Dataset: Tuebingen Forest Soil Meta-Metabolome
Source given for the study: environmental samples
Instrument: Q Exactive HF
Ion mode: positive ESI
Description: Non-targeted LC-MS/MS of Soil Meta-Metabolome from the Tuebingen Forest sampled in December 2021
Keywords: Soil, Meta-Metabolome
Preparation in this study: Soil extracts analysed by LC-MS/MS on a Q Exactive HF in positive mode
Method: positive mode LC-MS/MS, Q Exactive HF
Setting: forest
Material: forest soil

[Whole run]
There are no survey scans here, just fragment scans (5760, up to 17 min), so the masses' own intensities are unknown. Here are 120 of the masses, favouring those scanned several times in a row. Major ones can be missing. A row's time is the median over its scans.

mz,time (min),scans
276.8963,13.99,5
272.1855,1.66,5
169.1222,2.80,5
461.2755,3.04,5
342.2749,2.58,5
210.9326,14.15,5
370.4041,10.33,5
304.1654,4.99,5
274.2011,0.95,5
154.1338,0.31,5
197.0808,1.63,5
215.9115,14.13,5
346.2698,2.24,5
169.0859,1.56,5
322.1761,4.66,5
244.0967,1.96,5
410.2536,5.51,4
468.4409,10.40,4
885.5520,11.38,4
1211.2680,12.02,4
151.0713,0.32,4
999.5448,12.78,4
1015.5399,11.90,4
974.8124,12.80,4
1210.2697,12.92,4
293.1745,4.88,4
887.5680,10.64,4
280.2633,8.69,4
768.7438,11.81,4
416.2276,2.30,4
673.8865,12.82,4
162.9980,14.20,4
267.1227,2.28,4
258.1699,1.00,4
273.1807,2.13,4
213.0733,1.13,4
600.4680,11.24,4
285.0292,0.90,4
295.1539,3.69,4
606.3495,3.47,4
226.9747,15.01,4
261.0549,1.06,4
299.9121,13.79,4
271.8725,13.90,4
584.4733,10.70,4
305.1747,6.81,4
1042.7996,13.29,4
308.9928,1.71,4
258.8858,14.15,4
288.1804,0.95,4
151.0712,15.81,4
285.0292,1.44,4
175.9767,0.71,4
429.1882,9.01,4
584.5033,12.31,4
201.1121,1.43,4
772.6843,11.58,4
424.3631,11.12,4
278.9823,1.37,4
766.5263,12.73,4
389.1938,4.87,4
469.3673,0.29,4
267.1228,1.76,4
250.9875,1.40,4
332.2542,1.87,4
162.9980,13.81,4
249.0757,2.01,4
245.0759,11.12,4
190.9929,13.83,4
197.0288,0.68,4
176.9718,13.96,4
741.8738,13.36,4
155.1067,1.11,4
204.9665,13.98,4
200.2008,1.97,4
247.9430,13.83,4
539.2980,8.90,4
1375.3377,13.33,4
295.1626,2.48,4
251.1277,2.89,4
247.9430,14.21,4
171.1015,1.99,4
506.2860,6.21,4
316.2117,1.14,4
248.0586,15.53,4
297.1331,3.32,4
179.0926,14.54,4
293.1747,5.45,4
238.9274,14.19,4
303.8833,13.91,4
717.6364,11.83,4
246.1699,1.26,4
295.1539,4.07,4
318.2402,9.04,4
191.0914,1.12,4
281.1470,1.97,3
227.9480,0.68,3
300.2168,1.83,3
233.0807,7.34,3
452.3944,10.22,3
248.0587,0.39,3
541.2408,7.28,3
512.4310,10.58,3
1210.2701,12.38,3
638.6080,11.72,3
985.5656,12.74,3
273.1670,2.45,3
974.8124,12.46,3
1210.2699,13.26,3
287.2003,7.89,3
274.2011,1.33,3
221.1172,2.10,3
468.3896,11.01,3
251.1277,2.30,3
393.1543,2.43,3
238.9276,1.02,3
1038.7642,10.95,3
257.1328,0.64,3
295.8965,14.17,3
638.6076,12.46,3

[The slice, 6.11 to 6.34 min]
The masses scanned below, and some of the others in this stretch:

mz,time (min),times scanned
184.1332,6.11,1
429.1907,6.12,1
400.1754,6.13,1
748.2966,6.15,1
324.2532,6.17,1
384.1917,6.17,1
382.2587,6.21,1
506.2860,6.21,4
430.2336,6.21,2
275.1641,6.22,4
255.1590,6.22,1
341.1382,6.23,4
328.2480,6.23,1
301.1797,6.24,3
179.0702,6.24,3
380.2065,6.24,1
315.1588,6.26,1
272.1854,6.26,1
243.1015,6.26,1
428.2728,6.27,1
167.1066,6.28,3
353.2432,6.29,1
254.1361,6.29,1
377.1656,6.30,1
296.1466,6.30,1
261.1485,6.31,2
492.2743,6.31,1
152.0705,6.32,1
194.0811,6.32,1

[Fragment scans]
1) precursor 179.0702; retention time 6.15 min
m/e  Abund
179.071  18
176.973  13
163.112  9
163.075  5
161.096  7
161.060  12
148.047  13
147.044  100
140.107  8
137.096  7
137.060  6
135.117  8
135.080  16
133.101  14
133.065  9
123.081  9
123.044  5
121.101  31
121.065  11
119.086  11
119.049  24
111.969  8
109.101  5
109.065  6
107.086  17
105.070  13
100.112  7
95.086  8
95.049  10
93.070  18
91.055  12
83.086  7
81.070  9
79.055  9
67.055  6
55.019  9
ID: C10H11O3+; most likely C10H10O3 as [M+H]+. No structure assigned.
Peak assignments:
  179.071 C10H11O3+ (precursor)
  161.060 C10H9O2+ loss of H2O
  147.044 C9H7O2+ loss of CH4O
  137.060 C8H9O2+ loss of C2H2O
  133.065 C9H9O+ loss of CH2O2
  123.044 C7H7O2+ loss of C3H4O
  121.065 C8H9O+ loss of C2H2O2
  119.049 C8H7O+ loss of C2H4O2
  109.065 C7H9O+ loss of C3H2O2
  107.086 C8H11+ loss of C2O3
  105.070 C8H9+ loss of C2H2O3
  95.086 C7H11+ loss of C3O3
  95.049 C6H7O+ loss of C4H4O2
  93.070 C7H9+ loss of C3H2O3
  91.055 C7H7+ loss of C3H4O3
  81.070 C6H9+ loss of C4H2O3
  79.055 C6H7+
  67.055 C5H7+
  55.019 C3H3O+

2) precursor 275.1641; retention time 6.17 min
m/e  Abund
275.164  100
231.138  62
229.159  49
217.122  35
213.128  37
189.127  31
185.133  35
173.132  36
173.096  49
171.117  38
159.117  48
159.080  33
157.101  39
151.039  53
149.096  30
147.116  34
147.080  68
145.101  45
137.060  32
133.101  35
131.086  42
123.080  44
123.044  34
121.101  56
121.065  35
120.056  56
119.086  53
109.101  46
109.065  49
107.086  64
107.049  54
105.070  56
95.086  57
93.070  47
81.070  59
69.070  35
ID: The ion is C17H23O3+.
Peak assignments:
  275.164 C17H23O3+ (precursor)
  231.138 C15H19O2+ loss of C2H4O
  229.159 C16H21O+ loss of CH2O2
  217.122 C14H17O2+ loss of C3H6O
  213.128 C15H17O+ loss of C2H6O2
  189.127 C13H17O+ loss of C4H6O2
  185.133 C14H17+ loss of C3H6O3
  173.132 C13H17+
  173.096 C12H13O+
  171.117 C13H15+
  159.080 C11H11O+
  157.101 C12H13+
  151.039 C8H7O3+
  147.116 C11H15+
  137.060 C8H9O2+
  123.044 C7H7O2+
  121.065 C8H9O+
  119.086 C9H11+
  109.101 C8H13+
  109.065 C7H9O+
  107.086 C8H11+
  107.049 C7H7O+
  105.070 C8H9+
  95.086 C7H11+
  93.070 C7H9+
  81.070 C6H9+
  69.070 C5H9+

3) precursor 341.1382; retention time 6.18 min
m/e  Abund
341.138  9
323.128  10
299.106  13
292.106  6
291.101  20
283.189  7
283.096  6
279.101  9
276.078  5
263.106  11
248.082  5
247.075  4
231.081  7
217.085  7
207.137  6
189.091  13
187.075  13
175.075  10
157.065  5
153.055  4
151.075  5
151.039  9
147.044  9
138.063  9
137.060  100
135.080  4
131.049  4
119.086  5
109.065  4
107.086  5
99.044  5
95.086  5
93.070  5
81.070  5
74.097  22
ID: The ion is C20H21O5+.
Peak assignments:
  341.138 C20H21O5+ (precursor)
  323.128 C20H19O4+ loss of H2O
  291.101 C19H15O3+
  283.096 C17H15O4+ loss of C3H6O
  279.101 C18H15O3+ loss of C2H6O2
  263.106 C18H15O2+ loss of C2H6O3
  247.075 C17H11O2+
  231.081 C17H11O+
  189.091 C12H13O2+
  187.075 C12H11O2+
  175.075 C11H11O2+
  157.065 C11H9O+
  153.055 C8H9O3+
  151.075 C9H11O2+
  151.039 C8H7O3+
  147.044 C9H7O2+
  137.060 C8H9O2+
  131.049 C9H7O+
  119.086 C9H11+
  109.065 C7H9O+
  107.086 C8H11+
  99.044 C5H7O2+
  95.086 C7H11+
  93.070 C7H9+
  81.070 C6H9+

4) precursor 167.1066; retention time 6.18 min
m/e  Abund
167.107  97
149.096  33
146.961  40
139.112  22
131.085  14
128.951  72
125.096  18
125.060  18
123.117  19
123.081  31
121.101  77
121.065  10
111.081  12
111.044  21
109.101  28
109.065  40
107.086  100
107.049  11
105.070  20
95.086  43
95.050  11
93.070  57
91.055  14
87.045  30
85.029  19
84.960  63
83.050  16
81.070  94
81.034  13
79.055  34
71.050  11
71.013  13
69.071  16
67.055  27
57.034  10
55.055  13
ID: The ion is C10H15O2+.
Peak assignments:
  167.107 C10H15O2+ (precursor)
  139.112 C9H15O+ loss of CO
  125.096 C8H13O+ loss of C2H2O
  125.060 C7H9O2+ loss of C3H6
  123.117 C9H15+ loss of CO2
  121.065 C8H9O+ loss of C2H6O
  111.081 C7H11O+ loss of C3H4O
  111.044 C6H7O2+ loss of C4H8
  109.101 C8H13+ loss of C2H2O2
  109.065 C7H9O+ loss of C3H6O
  107.086 C8H11+ loss of C2H4O2
  107.049 C7H7O+ loss of C3H8O
  105.070 C8H9+ loss of C2H6O2
  95.086 C7H11+ loss of C3H4O2
  95.050 C6H7O+ loss of C4H8O
  93.070 C7H9+ loss of C3H6O2
  91.055 C7H7+ loss of C3H8O2
  87.045 C4H7O2+ loss of C6H8
  85.029 C4H5O2+ loss of C6H10
  83.050 C5H7O+ loss of C5H8O
  81.070 C6H9+ loss of C4H6O2
  81.034 C5H5O+ loss of C5H10O
  79.055 C6H7+ loss of C4H8O2
  71.050 C4H7O+ loss of C6H8O
  71.013 C3H3O2+ loss of C7H12
  69.071 C5H9+ loss of C5H6O2
  67.055 C5H7+
  57.034 C3H5O+
  55.055 C4H7+

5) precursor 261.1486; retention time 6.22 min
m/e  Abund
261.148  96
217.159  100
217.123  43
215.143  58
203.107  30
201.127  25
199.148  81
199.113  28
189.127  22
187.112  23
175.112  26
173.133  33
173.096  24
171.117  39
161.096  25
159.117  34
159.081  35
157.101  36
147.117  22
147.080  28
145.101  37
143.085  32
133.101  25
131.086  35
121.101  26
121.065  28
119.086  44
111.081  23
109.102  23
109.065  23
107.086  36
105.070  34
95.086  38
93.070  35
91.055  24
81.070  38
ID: The ion is C16H21O3+.
Peak assignments:
  261.148 C16H21O3+ (precursor)
  217.159 C15H21O+ loss of CO2
  217.123 C14H17O2+ loss of C2H4O
  215.143 C15H19O+ loss of CH2O2
  203.107 C13H15O2+ loss of C3H6O
  199.148 C15H19+ loss of CH2O3
  199.113 C14H15O+ loss of C2H6O2
  189.127 C13H17O+ loss of C3H4O2
  187.112 C13H15O+ loss of C3H6O2
  175.112 C12H15O+ loss of C4H6O2
  173.133 C13H17+ loss of C3H4O3
  173.096 C12H13O+ loss of C4H8O2
  171.117 C13H15+ loss of C3H6O3
  161.096 C11H13O+
  159.081 C11H11O+
  157.101 C12H13+
  147.117 C11H15+
  143.085 C11H11+
  121.065 C8H9O+
  119.086 C9H11+
  111.081 C7H11O+
  109.102 C8H13+
  109.065 C7H9O+
  107.086 C8H11+
  105.070 C8H9+
  95.086 C7H11+
  93.070 C7H9+
  91.055 C7H7+
  81.070 C6H9+

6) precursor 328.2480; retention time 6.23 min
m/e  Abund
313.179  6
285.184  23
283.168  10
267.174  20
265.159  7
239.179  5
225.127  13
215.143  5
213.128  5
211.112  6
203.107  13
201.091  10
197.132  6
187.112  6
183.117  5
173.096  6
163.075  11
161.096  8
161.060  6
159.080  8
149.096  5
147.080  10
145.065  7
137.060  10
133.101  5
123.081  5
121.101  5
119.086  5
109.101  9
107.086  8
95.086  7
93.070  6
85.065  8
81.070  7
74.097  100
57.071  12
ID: Ion formula probably C18H34NO4+.
Peak assignments:
  215.143 C15H19O+
  197.132 C15H17+
  173.096 C12H13O+
  163.075 C10H11O2+
  161.096 C11H13O+
  161.060 C10H9O2+
  159.080 C11H11O+
  145.065 C10H9O+
  137.060 C8H9O2+
  119.086 C9H11+
  109.101 C8H13+
  107.086 C8H11+
  95.086 C7H11+
  93.070 C7H9+
  85.065 C5H9O+
  81.070 C6H9+
  57.071 C4H9+

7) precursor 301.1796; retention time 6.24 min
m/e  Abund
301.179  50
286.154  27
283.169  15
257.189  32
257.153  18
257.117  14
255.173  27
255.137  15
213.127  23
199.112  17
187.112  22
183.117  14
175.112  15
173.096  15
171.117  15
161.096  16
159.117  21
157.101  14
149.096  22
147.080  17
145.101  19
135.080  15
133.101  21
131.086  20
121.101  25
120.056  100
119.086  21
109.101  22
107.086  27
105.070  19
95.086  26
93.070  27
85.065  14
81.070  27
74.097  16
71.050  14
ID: The ion is C19H25O3+.
Peak assignments:
  301.179 C19H25O3+ (precursor)
  213.127 C15H17O+ loss of C4H8O2
  199.112 C14H15O+
  187.112 C13H15O+
  183.117 C14H15+
  175.112 C12H15O+
  173.096 C12H13O+
  171.117 C13H15+
  161.096 C11H13O+
  157.101 C12H13+
  119.086 C9H11+
  109.101 C8H13+
  107.086 C8H11+
  105.070 C8H9+
  95.086 C7H11+
  93.070 C7H9+
  85.065 C5H9O+
  81.070 C6H9+
  71.050 C4H7O+

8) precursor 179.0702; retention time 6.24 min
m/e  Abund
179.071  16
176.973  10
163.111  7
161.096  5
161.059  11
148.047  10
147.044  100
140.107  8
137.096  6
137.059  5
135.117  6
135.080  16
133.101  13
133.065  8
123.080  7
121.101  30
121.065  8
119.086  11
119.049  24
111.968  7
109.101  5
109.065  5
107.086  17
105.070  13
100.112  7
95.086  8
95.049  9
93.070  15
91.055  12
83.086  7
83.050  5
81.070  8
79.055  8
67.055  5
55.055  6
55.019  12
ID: The ion is C10H11O3+.
Peak assignments:
  179.071 C10H11O3+ (precursor)
  161.059 C10H9O2+ loss of H2O
  147.044 C9H7O2+ loss of CH4O
  137.059 C8H9O2+ loss of C2H2O
  133.065 C9H9O+ loss of CH2O2
  121.065 C8H9O+ loss of C2H2O2
  119.049 C8H7O+ loss of C2H4O2
  109.065 C7H9O+ loss of C3H2O2
  107.086 C8H11+ loss of C2O3
  105.070 C8H9+ loss of C2H2O3
  95.086 C7H11+ loss of C3O3
  95.049 C6H7O+ loss of C4H4O2
  93.070 C7H9+ loss of C3H2O3
  91.055 C7H7+ loss of C3H4O3
  83.050 C5H7O+ loss of C5H4O2
  81.070 C6H9+ loss of C4H2O3
  79.055 C6H7+
  67.055 C5H7+
  55.055 C4H7+
  55.019 C3H3O+

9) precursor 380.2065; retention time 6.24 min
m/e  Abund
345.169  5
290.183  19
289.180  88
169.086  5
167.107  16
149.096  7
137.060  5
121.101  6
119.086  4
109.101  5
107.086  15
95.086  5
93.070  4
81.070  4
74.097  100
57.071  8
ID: The ion is C20H30NO6+.
Peak assignments:
  289.180 C18H25O3+ loss of C2H5NO3
  169.086 C9H13O3+
  167.107 C10H15O2+
  137.060 C8H9O2+
  119.086 C9H11+
  109.101 C8H13+
  107.086 C8H11+
  95.086 C7H11+
  93.070 C7H9+
  81.070 C6H9+
  57.071 C4H9+

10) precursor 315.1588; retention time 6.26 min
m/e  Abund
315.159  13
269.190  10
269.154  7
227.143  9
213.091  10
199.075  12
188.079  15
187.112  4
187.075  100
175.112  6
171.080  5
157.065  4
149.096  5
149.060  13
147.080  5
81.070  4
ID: The ion is C19H23O4+. Likely class: Prenol lipids.
Peak assignments:
  315.159 C19H23O4+ (precursor)
  269.154 C18H21O2+ loss of CH2O2
  227.143 C16H19O+ loss of C3H4O3
  213.091 C14H13O2+
  199.075 C13H11O2+
  187.112 C13H15O+
  187.075 C12H11O2+
  175.112 C12H15O+
  171.080 C12H11O+
  157.065 C11H9O+
  149.060 C9H9O2+
  81.070 C6H9+

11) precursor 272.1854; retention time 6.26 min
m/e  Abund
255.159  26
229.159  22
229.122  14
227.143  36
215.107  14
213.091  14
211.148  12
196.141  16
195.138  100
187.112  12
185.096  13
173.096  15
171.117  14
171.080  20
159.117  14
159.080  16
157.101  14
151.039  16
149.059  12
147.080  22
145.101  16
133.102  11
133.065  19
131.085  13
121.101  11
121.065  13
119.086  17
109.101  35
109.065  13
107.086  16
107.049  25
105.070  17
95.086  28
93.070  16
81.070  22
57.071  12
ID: C14H26NO4+; most likely C14H22O4 as [M+NH4]+. No structure assigned.
Peak assignments:
  255.159 C14H23O4+ loss of NH3
  195.138 C12H19O2+ loss of C2H7NO2
  187.112 C13H15O+
  173.096 C12H13O+
  171.117 C13H15+
  159.080 C11H11O+
  157.101 C12H13+
  149.059 C9H9O2+
  133.065 C9H9O+
  121.065 C8H9O+
  119.086 C9H11+
  109.101 C8H13+
  109.065 C7H9O+
  107.086 C8H11+
  107.049 C7H7O+
  105.070 C8H9+
  95.086 C7H11+
  93.070 C7H9+
  81.070 C6H9+
  57.071 C4H9+

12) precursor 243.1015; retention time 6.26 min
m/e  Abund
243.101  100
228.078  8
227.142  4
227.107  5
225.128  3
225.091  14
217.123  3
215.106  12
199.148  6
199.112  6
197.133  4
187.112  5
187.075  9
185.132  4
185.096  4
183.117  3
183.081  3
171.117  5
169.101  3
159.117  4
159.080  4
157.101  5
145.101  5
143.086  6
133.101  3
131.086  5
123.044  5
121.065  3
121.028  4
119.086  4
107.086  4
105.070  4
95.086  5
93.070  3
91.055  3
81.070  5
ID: The ion is C15H15O3+.
Peak assignments:
  243.101 C15H15O3+ (precursor)
  228.078 C14H12O3+•
  225.091 C15H13O2+ loss of H2O
  215.106 C14H15O2+ loss of CO
  199.112 C14H15O+ loss of CO2
  187.112 C13H15O+ loss of C2O2
  187.075 C12H11O2+ loss of C3H4O
  185.096 C13H13O+ loss of C2H2O2
  183.081 C13H11O+ loss of C2H4O2
  171.117 C13H15+ loss of C2O3
  169.101 C13H13+ loss of C2H2O3
  159.080 C11H11O+ loss of C4H4O2
  157.101 C12H13+ loss of C3H2O3
  143.086 C11H11+
  123.044 C7H7O2+
  121.065 C8H9O+
  121.028 C7H5O2+
  119.086 C9H11+
  107.086 C8H11+
  105.070 C8H9+
  95.086 C7H11+
  93.070 C7H9+
  91.055 C7H7+
  81.070 C6H9+

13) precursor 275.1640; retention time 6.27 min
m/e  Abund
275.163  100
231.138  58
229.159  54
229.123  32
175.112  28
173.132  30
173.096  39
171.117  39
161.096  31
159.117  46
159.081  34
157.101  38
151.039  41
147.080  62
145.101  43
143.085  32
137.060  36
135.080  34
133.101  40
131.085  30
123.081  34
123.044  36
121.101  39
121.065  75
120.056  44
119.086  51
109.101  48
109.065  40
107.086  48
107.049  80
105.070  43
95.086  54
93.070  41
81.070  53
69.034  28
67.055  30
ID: The ion is C17H23O3+.
Peak assignments:
  275.163 C17H23O3+ (precursor)
  231.138 C15H19O2+ loss of C2H4O
  229.159 C16H21O+ loss of CH2O2
  229.123 C15H17O2+ loss of C2H6O
  175.112 C12H15O+
  173.132 C13H17+
  173.096 C12H13O+
  171.117 C13H15+
  161.096 C11H13O+
  159.081 C11H11O+
  157.101 C12H13+
  151.039 C8H7O3+
  143.085 C11H11+
  137.060 C8H9O2+
  123.044 C7H7O2+
  121.065 C8H9O+
  119.086 C9H11+
  109.101 C8H13+
  109.065 C7H9O+
  107.086 C8H11+
  107.049 C7H7O+
  105.070 C8H9+
  95.086 C7H11+
  93.070 C7H9+
  81.070 C6H9+
  69.034 C4H5O+
  67.055 C5H7+

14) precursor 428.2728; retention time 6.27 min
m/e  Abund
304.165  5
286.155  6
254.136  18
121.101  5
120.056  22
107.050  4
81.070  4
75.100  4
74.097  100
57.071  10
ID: By mass alone: 120.056 C6H6N3+, 74.097 C4H12N+.

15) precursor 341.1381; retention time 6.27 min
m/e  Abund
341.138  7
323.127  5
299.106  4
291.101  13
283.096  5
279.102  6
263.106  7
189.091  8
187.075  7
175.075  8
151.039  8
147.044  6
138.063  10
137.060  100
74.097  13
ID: The ion is C20H21O5+.
Peak assignments:
  341.138 C20H21O5+ (precursor)
  323.127 C20H19O4+ loss of H2O
  283.096 C17H15O4+ loss of C3H6O
  279.102 C18H15O3+ loss of C2H6O2
  189.091 C12H13O2+
  187.075 C12H11O2+
  175.075 C11H11O2+
  151.039 C8H7O3+
  147.044 C9H7O2+
  137.060 C8H9O2+

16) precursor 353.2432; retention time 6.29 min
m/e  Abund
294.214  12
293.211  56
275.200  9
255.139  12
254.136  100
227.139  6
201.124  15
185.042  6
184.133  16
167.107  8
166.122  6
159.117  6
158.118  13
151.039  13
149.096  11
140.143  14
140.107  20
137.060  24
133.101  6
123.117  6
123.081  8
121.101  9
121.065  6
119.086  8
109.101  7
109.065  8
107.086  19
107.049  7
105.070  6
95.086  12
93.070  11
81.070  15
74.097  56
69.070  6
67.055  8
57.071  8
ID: Ion formula probably C19H33N2O4+. The call may need more than this one scan.
Peak assignments:
  227.139 C11H19N2O3+
  201.124 C9H17N2O3+
  184.133 C10H18NO2+
  167.107 C10H15O2+
  166.122 C10H16NO+
  158.118 C8H16NO2+
  151.039 C8H7O3+
  140.143 C9H18N+
  140.107 C8H14NO+
  137.060 C8H9O2+
  123.117 C9H15+
  121.065 C8H9O+
  119.086 C9H11+
  109.101 C8H13+
  109.065 C7H9O+
  107.086 C8H11+
  107.049 C7H7O+
  105.070 C8H9+
  95.086 C7H11+
  93.070 C7H9+
  81.070 C6H9+
  74.097 C4H12N+
  69.070 C5H9+
  67.055 C5H7+
  57.071 C4H9+

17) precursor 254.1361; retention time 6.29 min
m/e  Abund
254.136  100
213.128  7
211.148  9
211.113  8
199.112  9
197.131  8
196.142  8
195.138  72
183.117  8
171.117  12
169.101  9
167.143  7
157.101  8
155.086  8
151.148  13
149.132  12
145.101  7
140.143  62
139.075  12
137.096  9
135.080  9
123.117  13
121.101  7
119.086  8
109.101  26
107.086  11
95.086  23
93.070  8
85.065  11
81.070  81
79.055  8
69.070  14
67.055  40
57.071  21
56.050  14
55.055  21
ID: By mass alone: 140.143 C9H18N+, 123.117 C9H15+, 109.101 C8H13+, 95.086 C7H11+, 85.065 C5H9O+, 81.070 C6H9+, 69.070 C5H9+, 67.055 C5H7+.

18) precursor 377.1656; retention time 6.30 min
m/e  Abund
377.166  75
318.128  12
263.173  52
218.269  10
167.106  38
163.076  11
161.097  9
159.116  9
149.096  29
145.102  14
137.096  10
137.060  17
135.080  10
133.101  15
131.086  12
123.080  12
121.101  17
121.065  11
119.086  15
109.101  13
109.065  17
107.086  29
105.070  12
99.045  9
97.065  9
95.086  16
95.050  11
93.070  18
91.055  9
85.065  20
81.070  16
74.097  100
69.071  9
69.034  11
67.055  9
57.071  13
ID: By mass alone: 137.096 C9H13O+, 121.065 C8H9O+, 119.086 C9H11+, 109.101 C8H13+, 109.065 C7H9O+, 107.086 C8H11+, 105.070 C8H9+, 99.045 C5H7O2+, 97.065 C6H9O+, 95.086 C7H11+, 95.050 C6H7O+, 93.070 C7H9+, 91.055 C7H7+, 85.065 C5H9O+, 81.070 C6H9+, 74.097 C4H12N+, 69.071 C5H9+, 69.034 C4H5O+.

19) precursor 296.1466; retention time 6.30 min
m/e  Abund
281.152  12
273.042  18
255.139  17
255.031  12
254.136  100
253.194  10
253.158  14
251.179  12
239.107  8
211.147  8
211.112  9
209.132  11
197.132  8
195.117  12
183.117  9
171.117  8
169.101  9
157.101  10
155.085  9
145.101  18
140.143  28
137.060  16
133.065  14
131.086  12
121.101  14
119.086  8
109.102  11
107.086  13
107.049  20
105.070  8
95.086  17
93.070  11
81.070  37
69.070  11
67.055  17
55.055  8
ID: Precursor loses C2H2O to 254.136. By mass alone: 171.117 C13H15+, 157.101 C12H13+, 140.143 C9H18N+, 119.086 C9H11+, 109.102 C8H13+, 107.086 C8H11+, 105.070 C8H9+, 95.086 C7H11+, 93.070 C7H9+, 81.070 C6H9+, 69.070 C5H9+, 67.055 C5H7+.

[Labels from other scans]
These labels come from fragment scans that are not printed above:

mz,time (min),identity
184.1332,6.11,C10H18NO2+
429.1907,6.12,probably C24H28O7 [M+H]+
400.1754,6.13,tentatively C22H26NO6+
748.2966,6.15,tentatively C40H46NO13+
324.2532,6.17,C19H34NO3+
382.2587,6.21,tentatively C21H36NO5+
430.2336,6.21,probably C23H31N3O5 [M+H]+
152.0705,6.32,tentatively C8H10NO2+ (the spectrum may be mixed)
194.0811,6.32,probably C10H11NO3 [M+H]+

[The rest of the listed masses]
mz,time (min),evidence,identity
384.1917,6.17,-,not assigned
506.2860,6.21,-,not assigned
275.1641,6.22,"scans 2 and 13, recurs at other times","C17H23O3+ (perhaps background, or a peak's tail)"
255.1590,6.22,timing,probably [M+H]+ of the molecule that gives 272.1854 (C14H22O4)
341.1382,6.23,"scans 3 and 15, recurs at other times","C20H21O5+ (perhaps background, or a peak's tail)"
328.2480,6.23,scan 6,tentatively C18H34NO4+
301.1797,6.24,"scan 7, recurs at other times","C19H25O3+ (perhaps background, or a peak's tail)"
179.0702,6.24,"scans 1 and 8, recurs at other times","probably C10H10O3 [M+H]+ (perhaps background, or a peak's tail)"
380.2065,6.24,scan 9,C20H30NO6+
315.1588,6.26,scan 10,C19H23O4+
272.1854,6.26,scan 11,probably C14H22O4 [M+NH4]+
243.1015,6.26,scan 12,C15H15O3+
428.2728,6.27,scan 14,not assigned
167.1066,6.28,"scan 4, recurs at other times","C10H15O2+ (perhaps background, or a peak's tail)"
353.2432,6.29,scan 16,tentatively C19H33N2O4+
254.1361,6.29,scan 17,not assigned
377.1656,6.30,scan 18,not assigned
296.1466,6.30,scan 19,not assigned
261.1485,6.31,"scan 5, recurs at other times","C16H21O3+ (perhaps background, or a peak's tail)"
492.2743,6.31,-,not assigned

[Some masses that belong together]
- At 6.26 min, 2 masses probably come from one molecule, C14H22O4: 272.1854 [M+NH4]+ and 255.1590 [M+H]+.